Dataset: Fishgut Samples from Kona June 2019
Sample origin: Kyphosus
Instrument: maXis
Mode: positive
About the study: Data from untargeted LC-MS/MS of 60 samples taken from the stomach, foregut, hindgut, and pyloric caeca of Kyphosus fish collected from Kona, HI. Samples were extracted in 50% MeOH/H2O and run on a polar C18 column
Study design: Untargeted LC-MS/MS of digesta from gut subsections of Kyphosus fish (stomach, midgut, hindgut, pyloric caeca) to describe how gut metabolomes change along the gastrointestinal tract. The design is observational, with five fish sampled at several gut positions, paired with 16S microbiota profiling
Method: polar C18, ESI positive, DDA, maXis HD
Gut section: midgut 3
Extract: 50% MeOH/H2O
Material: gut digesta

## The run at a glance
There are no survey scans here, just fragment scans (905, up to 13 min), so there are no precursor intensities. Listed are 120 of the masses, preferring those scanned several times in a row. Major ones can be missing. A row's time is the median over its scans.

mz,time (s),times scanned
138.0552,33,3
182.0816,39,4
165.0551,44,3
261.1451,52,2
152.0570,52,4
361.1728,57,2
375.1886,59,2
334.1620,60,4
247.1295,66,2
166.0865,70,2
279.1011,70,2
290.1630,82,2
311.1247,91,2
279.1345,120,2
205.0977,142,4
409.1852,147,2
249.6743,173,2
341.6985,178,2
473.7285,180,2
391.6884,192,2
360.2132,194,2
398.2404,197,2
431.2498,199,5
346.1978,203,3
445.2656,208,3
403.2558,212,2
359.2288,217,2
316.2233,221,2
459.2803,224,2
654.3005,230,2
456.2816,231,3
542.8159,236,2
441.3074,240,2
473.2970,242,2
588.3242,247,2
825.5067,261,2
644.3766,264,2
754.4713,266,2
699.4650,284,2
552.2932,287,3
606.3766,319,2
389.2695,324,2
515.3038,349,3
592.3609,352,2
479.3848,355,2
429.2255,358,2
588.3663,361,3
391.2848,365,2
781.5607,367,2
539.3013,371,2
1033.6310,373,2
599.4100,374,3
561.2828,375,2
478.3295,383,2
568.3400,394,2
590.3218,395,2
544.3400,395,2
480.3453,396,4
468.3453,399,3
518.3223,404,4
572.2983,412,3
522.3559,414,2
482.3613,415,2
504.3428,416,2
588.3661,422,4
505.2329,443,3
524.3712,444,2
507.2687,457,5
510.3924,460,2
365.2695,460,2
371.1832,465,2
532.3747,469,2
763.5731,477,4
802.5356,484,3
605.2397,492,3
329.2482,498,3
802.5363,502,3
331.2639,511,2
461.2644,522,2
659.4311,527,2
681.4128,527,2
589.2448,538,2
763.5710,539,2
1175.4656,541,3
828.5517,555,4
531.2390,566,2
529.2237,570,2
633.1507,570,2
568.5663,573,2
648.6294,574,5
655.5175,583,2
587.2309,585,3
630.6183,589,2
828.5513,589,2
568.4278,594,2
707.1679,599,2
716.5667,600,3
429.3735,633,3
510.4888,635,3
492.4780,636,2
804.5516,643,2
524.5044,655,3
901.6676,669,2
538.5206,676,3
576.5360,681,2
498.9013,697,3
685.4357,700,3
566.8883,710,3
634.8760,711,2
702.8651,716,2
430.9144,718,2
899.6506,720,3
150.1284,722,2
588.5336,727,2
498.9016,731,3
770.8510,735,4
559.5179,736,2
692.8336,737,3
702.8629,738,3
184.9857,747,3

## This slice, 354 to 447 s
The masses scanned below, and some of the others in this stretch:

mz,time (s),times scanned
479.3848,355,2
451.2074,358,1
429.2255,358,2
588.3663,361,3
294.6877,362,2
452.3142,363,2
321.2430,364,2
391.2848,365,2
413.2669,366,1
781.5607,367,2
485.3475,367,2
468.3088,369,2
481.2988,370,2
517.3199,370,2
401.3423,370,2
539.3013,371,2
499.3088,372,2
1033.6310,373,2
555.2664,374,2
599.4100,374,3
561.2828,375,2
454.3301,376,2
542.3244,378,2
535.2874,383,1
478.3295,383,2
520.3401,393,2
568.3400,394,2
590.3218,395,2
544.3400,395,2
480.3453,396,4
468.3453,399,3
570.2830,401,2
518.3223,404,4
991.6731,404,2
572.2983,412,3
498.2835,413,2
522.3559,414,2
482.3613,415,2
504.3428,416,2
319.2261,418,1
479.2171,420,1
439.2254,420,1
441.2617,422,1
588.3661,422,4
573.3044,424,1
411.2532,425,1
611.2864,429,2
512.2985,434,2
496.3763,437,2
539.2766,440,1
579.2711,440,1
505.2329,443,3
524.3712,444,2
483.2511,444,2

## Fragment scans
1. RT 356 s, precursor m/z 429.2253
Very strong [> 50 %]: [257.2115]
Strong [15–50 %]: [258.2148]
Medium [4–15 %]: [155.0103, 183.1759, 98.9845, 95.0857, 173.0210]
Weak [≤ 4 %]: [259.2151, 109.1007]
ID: A weak lead: LPG 12:0, C18H37O9P, [M+H]+.
Fragment ions:
257.2115 C15H29O3+
173.0210 C3H10O6P+
155.0103 C3H8O5P+
98.9845 H4O4P+
95.0857 C7H11+

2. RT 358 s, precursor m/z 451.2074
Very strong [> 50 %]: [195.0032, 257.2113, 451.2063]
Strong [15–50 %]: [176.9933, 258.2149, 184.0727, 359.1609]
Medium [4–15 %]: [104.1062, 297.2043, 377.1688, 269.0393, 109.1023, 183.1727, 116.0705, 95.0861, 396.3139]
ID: Comes out with scan 1, and together they fit one molecule, C18H37O9P, as [M+H]+ there and [M+Na]+ here. A weak lead: LPG 12:0, C18H37O9P, [M+Na]+.
Fragment ions:
451.2063 C18H37NaO9P+ (precursor)
377.1688 C15H31NaO7P+ (loss of C3H6O2)
297.2043 C15H30NaO4+
269.0393 C6H15NaO8P+
257.2113 C15H29O3+
195.0032 C3H9NaO6P+
176.9933 C3H7NaO5P+
109.1023 C8H13+
95.0861 C7H11+

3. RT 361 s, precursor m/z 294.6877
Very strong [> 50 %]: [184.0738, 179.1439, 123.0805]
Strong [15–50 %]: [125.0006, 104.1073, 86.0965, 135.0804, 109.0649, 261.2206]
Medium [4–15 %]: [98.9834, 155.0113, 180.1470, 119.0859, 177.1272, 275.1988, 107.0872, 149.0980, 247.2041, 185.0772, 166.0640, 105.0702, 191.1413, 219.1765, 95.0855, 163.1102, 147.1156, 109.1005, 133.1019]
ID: Fragments with one fitting formula: 86.0965 C5H12N+. No confident formula. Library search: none.

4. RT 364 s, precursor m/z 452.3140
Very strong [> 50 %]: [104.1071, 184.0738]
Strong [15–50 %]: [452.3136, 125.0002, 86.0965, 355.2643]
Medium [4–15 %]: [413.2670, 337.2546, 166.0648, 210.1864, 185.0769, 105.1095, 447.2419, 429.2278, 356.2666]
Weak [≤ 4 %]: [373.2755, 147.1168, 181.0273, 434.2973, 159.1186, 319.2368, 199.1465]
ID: A weak lead: LPC O-14:1, C22H46NO6P, [M+H]+.
Fragment ions:
452.3136 C22H47NO6P+ (precursor)
210.1864 C13H24NO+
184.0738 C5H15NO4P+
125.0002 C2H6O4P+
104.1071 C5H14NO+
86.0965 C5H12N+

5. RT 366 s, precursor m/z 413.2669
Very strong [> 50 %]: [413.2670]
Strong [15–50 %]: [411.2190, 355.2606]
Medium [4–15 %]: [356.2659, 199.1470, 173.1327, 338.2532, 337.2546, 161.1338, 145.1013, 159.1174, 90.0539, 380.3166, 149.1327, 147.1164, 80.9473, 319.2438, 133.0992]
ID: The ion is C24H38NaO4+.
Fragment ions:
413.2670 C24H38NaO4+ (precursor)
355.2606 C22H36NaO2+ (loss of C2H2O2)
337.2546 C24H33O+
319.2438 C24H31+
173.1327 C13H17+
161.1338 C12H17+
159.1174 C12H15+
149.1327 C11H17+
147.1164 C11H15+
145.1013 C11H13+

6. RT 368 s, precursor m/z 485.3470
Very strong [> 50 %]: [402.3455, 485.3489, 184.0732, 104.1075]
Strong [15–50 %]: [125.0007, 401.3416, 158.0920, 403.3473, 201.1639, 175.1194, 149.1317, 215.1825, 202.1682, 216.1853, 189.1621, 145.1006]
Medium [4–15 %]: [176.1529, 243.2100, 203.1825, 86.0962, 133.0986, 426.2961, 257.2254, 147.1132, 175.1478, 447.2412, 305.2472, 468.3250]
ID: Fragments with one fitting formula: 158.0920 C6H12N3O2+, 147.1132 C6H15N2O2+, 104.1075 C5H14NO+, 86.0962 C5H12N+. Often a marker: 104.1075 (choline); isomers are possible. No confident formula. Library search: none.

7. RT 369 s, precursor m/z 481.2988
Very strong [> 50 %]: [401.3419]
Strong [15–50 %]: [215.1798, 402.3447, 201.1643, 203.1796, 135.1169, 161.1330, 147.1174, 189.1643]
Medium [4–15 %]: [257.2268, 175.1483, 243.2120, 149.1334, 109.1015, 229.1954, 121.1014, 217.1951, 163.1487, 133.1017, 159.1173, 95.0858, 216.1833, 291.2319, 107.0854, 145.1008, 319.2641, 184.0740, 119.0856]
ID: Ion C27H45O5S+, likely [M+H-2H2O]+ of C27H48O7S; structure open.
Fragment ions:
401.3419 C27H45O2+ (loss of SO3)
319.2641 C21H35O2+
291.2319 C19H31O2+
257.2268 C19H29+
243.2120 C18H27+
229.1954 C17H25+
217.1951 C16H25+
215.1798 C16H23+
203.1796 C15H23+
201.1643 C15H21+
189.1643 C14H21+
175.1483 C13H19+
163.1487 C12H19+
161.1330 C12H17+
159.1173 C12H15+
149.1334 C11H17+
147.1174 C11H15+
145.1008 C11H13+
135.1169 C10H15+
133.1017 C10H13+
121.1014 C9H13+
119.0856 C9H11+
109.1015 C8H13+
107.0854 C8H11+
95.0858 C7H11+

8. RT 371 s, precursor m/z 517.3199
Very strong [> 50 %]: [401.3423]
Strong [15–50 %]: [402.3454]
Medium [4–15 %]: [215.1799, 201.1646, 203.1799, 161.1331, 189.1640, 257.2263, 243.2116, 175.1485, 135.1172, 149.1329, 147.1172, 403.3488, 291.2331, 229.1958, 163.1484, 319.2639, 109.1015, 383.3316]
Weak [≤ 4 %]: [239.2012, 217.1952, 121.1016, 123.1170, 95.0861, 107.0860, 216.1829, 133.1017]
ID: Comes out with scan 7, and together they fit one molecule, C27H48O7S, as [M+H-2H2O]+ there and [M+H]+ here. The ion is then C27H49O7S+.

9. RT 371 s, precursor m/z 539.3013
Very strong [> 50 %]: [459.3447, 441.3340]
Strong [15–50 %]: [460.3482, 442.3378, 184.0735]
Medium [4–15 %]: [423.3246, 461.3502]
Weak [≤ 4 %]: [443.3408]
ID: Ion C27H48NaO7S+, likely [M+Na]+ of C27H48O7S; structure open.
Fragment ions:
459.3447 C27H48NaO4+ (loss of SO3)
441.3340 C27H46NaO3+ (loss of H2O4S)

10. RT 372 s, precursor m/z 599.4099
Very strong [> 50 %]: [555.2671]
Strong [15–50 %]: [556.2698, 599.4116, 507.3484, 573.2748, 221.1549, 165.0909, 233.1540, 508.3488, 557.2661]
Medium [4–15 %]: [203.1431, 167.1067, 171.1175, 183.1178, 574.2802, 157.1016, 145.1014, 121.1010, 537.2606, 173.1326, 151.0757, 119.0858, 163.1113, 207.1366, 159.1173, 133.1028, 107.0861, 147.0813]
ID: Best ion formula, uncertain: C40H55O4+. This scan alone may not settle the call.

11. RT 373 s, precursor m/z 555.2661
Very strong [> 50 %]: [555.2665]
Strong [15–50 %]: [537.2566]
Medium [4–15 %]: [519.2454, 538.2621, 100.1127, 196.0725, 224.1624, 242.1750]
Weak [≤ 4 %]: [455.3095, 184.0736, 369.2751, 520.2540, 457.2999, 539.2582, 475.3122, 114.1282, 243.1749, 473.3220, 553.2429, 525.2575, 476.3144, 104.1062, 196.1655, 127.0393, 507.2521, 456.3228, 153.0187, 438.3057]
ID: Mass differences fit H2O to 537.2566, 2 H2O to 519.2454. Fragments with one fitting formula: 114.1282 C7H16N+, 100.1127 C6H14N+. No confident formula. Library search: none.

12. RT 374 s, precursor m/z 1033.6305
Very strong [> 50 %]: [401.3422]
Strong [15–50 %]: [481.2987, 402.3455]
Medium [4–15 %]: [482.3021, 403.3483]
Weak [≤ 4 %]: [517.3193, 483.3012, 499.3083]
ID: Comes out with scan 7, and the two masses fit one molecule, C27H48O7S, as [M+H-2H2O]+ there and [2M+H]+ here. That would make the ion C54H97O14S2+.
Fragment ions:
401.3422 C27H45O2+

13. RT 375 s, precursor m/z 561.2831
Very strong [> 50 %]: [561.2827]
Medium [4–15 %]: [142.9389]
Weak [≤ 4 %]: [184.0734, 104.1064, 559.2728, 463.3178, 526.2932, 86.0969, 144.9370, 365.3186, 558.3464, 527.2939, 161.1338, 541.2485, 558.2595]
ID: Appears at about the same time as scan 9, and together they fit one molecule, C27H48O7S, as [M+Na]+ there and [M+2Na-H]+ here. Going by this scan only: Fragments with one fitting formula: 104.1064 C5H14NO+, 86.0969 C5H12N+. No confident formula. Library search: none.

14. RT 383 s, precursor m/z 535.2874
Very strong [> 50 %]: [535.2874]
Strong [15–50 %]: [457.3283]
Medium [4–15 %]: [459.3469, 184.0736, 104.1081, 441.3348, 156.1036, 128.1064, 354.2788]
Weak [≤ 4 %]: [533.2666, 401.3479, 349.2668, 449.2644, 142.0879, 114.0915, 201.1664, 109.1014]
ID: Fragments with one fitting formula: 114.0915 C6H12NO+, 109.1014 C8H13+. No confident formula. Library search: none.

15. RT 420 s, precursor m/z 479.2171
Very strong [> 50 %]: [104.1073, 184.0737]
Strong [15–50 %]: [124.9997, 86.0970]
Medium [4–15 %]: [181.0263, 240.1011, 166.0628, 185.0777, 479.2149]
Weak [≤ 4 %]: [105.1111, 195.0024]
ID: Fragments with one fitting formula: 104.1073 C5H14NO+, 86.0970 C5H12N+. Often a marker: 104.1073 (choline); isomers are possible. No confident formula. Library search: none.

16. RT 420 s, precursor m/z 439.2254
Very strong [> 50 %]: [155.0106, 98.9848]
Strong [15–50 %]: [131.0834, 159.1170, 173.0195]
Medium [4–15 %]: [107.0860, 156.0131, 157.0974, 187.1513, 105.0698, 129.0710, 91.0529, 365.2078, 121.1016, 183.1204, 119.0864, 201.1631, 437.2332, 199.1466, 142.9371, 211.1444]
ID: Best ion formula, uncertain: C23H36O6P+.
Fragment ions:
159.1170 C12H15+
155.0106 C3H8O5P+
129.0710 C10H9+
121.1016 C9H13+
119.0864 C9H11+
107.0860 C8H11+
105.0698 C8H9+
98.9848 H4O4P+
Possible structures for C23H35O6P [M+H]+ (probability):
0.39 CCC=CCC=CCC=CCC=CCC=CCCCC(=O)OCC1COP(=O)(O)O1
0.61 not listed

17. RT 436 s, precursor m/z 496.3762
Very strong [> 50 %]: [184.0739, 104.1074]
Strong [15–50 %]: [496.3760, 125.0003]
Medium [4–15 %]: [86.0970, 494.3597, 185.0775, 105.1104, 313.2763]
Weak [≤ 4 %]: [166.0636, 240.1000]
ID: Probably LPC O-17:0, C25H54NO6P, as [M+H]+.
Fragment ions:
496.3760 C25H55NO6P+ (precursor)
184.0739 C5H15NO4P+
125.0003 C2H6O4P+
104.1074 C5H14NO+
86.0970 C5H12N+

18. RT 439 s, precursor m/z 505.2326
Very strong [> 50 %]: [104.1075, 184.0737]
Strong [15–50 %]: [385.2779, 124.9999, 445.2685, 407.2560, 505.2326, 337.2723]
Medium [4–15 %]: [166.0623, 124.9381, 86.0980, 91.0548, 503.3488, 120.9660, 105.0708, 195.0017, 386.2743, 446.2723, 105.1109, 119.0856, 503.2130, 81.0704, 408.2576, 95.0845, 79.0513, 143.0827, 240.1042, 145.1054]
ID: Mass differences fit H3PO4 to 407.2560. Fragments with one fitting formula: 119.0856 C9H11+, 105.0708 C8H9+, 104.1075 C5H14NO+, 91.0548 C7H7+, 81.0704 C6H9+. Often a marker: 104.1075 (choline); isomers are possible. No confident formula. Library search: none.

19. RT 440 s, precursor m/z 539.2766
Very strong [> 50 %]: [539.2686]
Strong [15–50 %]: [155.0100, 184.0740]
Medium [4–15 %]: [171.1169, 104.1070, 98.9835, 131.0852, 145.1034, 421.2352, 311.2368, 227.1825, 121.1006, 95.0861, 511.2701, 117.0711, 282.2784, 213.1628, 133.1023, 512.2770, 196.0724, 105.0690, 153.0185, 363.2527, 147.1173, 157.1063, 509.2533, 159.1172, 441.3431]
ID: Fragments with one fitting formula: 171.1169 C13H15+, 159.1172 C12H15+, 147.1173 C11H15+, 131.0852 C10H11+, 104.1070 C5H14NO+, 95.0861 C7H11+. Often a marker: 104.1070 (choline); isomers are possible. No confident formula. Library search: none.

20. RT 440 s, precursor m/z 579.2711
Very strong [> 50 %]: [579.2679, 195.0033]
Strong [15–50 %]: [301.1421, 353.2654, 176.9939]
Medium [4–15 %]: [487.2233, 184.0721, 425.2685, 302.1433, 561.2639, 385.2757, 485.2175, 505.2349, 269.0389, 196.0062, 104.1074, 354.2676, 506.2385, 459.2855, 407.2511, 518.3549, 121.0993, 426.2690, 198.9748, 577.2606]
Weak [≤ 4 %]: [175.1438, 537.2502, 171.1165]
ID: A weak lead: LPG 22:6, C28H45O9P, [M+Na]+.
Fragment ions:
385.2757 C25H37O3+
353.2654 C19H38NaO4+
195.0033 C3H9NaO6P+
171.1165 C13H15+

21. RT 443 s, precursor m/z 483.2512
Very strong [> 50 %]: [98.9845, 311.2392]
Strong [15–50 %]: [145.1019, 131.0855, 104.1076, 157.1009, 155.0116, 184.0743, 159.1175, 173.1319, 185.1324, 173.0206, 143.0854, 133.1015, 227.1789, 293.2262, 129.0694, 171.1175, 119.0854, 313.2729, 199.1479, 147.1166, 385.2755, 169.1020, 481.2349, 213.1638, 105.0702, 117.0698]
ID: Mass differences fit H3PO4 to 385.2755. Fragments with one fitting formula: 171.1175 C13H15+, 169.1020 C13H13+, 159.1175 C12H15+, 157.1009 C12H13+, 147.1166 C11H15+, 145.1019 C11H13+, 143.0854 C11H11+, 133.1015 C10H13+, 131.0855 C10H11+, 129.0694 C10H9+, 119.0854 C9H11+, 117.0698 C9H9+, 105.0702 C8H9+, 104.1076 C5H14NO+. Often a marker: 104.1076 (choline); isomers are possible. No confident formula. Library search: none.

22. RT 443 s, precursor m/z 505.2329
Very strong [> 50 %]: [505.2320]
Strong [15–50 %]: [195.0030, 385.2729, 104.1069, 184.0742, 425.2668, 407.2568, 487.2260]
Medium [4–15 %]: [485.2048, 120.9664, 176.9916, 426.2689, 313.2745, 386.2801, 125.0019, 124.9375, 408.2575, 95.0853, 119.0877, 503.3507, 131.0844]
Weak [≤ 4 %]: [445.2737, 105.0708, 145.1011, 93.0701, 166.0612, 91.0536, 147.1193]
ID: Mass differences fit HPO3 to 425.2668, H3PO4 to 407.2568. Fragments with one fitting formula: 145.1011 C11H13+, 105.0708 C8H9+, 104.1069 C5H14NO+, 95.0853 C7H11+, 93.0701 C7H9+. Often a marker: 104.1069 (choline); isomers are possible. No confident formula. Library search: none.

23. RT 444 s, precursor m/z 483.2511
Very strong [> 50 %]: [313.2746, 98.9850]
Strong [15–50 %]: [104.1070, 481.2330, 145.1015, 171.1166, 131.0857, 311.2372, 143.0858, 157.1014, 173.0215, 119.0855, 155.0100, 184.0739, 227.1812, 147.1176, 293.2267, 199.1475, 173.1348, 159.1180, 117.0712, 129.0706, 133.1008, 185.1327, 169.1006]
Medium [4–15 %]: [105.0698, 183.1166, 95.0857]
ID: A weak lead: LPA 22:6, C25H39O7P, [M+H]+. This scan alone may not settle the call.
Fragment ions:
313.2746 C19H37O3+
311.2372 C22H31O+
293.2267 C22H29+
185.1327 C14H17+
183.1166 C14H15+
173.0215 C3H10O6P+
171.1166 C13H15+
169.1006 C13H13+
159.1180 C12H15+
157.1014 C12H13+
155.0100 C3H8O5P+
147.1176 C11H15+
145.1015 C11H13+
143.0858 C11H11+
133.1008 C10H13+
131.0857 C10H11+
129.0706 C10H9+
119.0855 C9H11+
105.0698 C8H9+
98.9850 H4O4P+
95.0857 C7H11+

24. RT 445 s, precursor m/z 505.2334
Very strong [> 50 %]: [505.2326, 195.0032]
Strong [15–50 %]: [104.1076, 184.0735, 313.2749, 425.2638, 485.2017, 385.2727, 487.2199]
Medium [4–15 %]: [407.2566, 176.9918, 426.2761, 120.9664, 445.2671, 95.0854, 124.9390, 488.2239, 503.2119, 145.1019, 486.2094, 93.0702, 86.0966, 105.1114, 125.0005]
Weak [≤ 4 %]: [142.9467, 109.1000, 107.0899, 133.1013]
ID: Elutes with scan 23, and together they fit one molecule, C25H39O7P, as [M+H]+ there and [M+Na]+ here. Going by this scan only: Mass differences fit H3PO4 to 407.2566. Fragments with one fitting formula: 145.1019 C11H13+, 104.1076 C5H14NO+, 95.0854 C7H11+, 93.0702 C7H9+, 86.0966 C5H12N+. Often a marker: 104.1076 (choline); isomers are possible. No confident formula. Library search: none.

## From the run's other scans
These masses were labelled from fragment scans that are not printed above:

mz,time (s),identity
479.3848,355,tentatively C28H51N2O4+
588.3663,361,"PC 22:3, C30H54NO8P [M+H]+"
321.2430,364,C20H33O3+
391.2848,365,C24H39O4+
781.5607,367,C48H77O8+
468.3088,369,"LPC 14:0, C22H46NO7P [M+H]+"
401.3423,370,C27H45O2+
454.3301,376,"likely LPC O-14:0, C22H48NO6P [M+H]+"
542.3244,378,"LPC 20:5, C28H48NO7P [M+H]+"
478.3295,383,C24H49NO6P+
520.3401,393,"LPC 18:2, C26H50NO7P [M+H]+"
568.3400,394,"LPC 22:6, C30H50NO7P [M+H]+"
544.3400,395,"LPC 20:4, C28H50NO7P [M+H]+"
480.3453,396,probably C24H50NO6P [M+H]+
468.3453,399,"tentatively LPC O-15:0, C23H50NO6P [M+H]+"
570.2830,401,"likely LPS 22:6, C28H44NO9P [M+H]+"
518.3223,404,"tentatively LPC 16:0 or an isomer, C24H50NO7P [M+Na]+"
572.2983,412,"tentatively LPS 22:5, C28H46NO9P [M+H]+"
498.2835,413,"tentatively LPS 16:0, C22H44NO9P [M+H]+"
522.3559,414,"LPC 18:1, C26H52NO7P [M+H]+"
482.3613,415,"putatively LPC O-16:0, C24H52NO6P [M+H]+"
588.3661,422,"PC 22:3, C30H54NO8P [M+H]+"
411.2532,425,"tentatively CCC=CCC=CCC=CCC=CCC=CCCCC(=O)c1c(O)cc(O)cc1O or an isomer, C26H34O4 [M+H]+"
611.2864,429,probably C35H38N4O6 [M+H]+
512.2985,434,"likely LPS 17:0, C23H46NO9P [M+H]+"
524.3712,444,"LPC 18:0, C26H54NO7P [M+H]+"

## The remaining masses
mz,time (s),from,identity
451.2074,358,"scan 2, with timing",probably [M+Na]+ of the molecule that gives 429.2255 (tentatively LPG 12:0)
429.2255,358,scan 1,"tentatively LPG 12:0, C18H37O9P [M+H]+"
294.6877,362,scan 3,unknown
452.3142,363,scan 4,"tentatively LPC O-14:1, C22H46NO6P [M+H]+"
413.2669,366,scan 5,C24H38NaO4+
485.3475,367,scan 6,unknown
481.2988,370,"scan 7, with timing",probably [M+H-2H2O]+ of the molecule that gives 517.3199 (C27H48O7S)
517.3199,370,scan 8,probably C27H48O7S [M+H]+
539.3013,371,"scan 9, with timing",probably [M+Na]+ of the molecule that gives 517.3199 (C27H48O7S)
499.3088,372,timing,probably [M+H-H2O]+ of the molecule that gives 517.3199 (C27H48O7S)
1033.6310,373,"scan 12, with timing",probably [2M+H]+ of the molecule that gives 517.3199 (C27H48O7S)
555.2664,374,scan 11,unknown
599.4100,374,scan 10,tentatively C40H55O4+
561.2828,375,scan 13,unknown
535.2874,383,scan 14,unknown
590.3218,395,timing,probably [M+Na]+ of the molecule that gives 568.3400 (LPC 22:6)
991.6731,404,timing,probably [2M+H]+ of the molecule that gives 518.3223 (tentatively LPC 16:0 or an isomer)
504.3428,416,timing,probably [M+Na]+ of the molecule that gives 482.3613 (putatively LPC O-16:0)
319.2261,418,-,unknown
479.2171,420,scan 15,unknown
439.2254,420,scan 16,tentatively C23H36O6P+
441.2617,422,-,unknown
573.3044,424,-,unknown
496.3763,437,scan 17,"likely LPC O-17:0, C25H54NO6P [M+H]+"
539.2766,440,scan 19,unknown
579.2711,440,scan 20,"tentatively LPG 22:6, C28H45O9P [M+Na]+"
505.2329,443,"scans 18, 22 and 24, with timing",probably [M+Na]+ of the molecule that gives 483.2511 (tentatively LPA 22:6)
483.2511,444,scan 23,"tentatively LPA 22:6, C25H39O7P [M+H]+"

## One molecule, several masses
- At 358 s, 2 masses probably come from one molecule, tentatively LPG 12:0 (C18H37O9P): 429.2255 [M+H]+ and 451.2074 [M+Na]+.
- At 370 s, 5 masses probably come from one molecule, C27H48O7S: 517.3199 [M+H]+, 539.3013 [M+Na]+, 499.3088 [M+H-H2O]+, 481.2988 [M+H-2H2O]+ and 1033.6310 [2M+H]+.
- At 394 s, 2 masses probably come from one molecule, LPC 22:6 (C30H50NO7P): 568.3400 [M+H]+ and 590.3218 [M+Na]+.
- At 404 s, 2 masses probably come from one molecule, tentatively LPC 16:0 or an isomer (C24H50NO7P): 518.3223 [M+Na]+ and 991.6731 [2M+H]+.
- At 415 s, 2 masses probably come from one molecule, putatively LPC O-16:0 (C24H52NO6P): 482.3613 [M+H]+ and 504.3428 [M+Na]+.
- At 444 s, 2 masses probably come from one molecule, tentatively LPA 22:6 (C25H39O7P): 483.2511 [M+H]+ and 505.2329 [M+Na]+.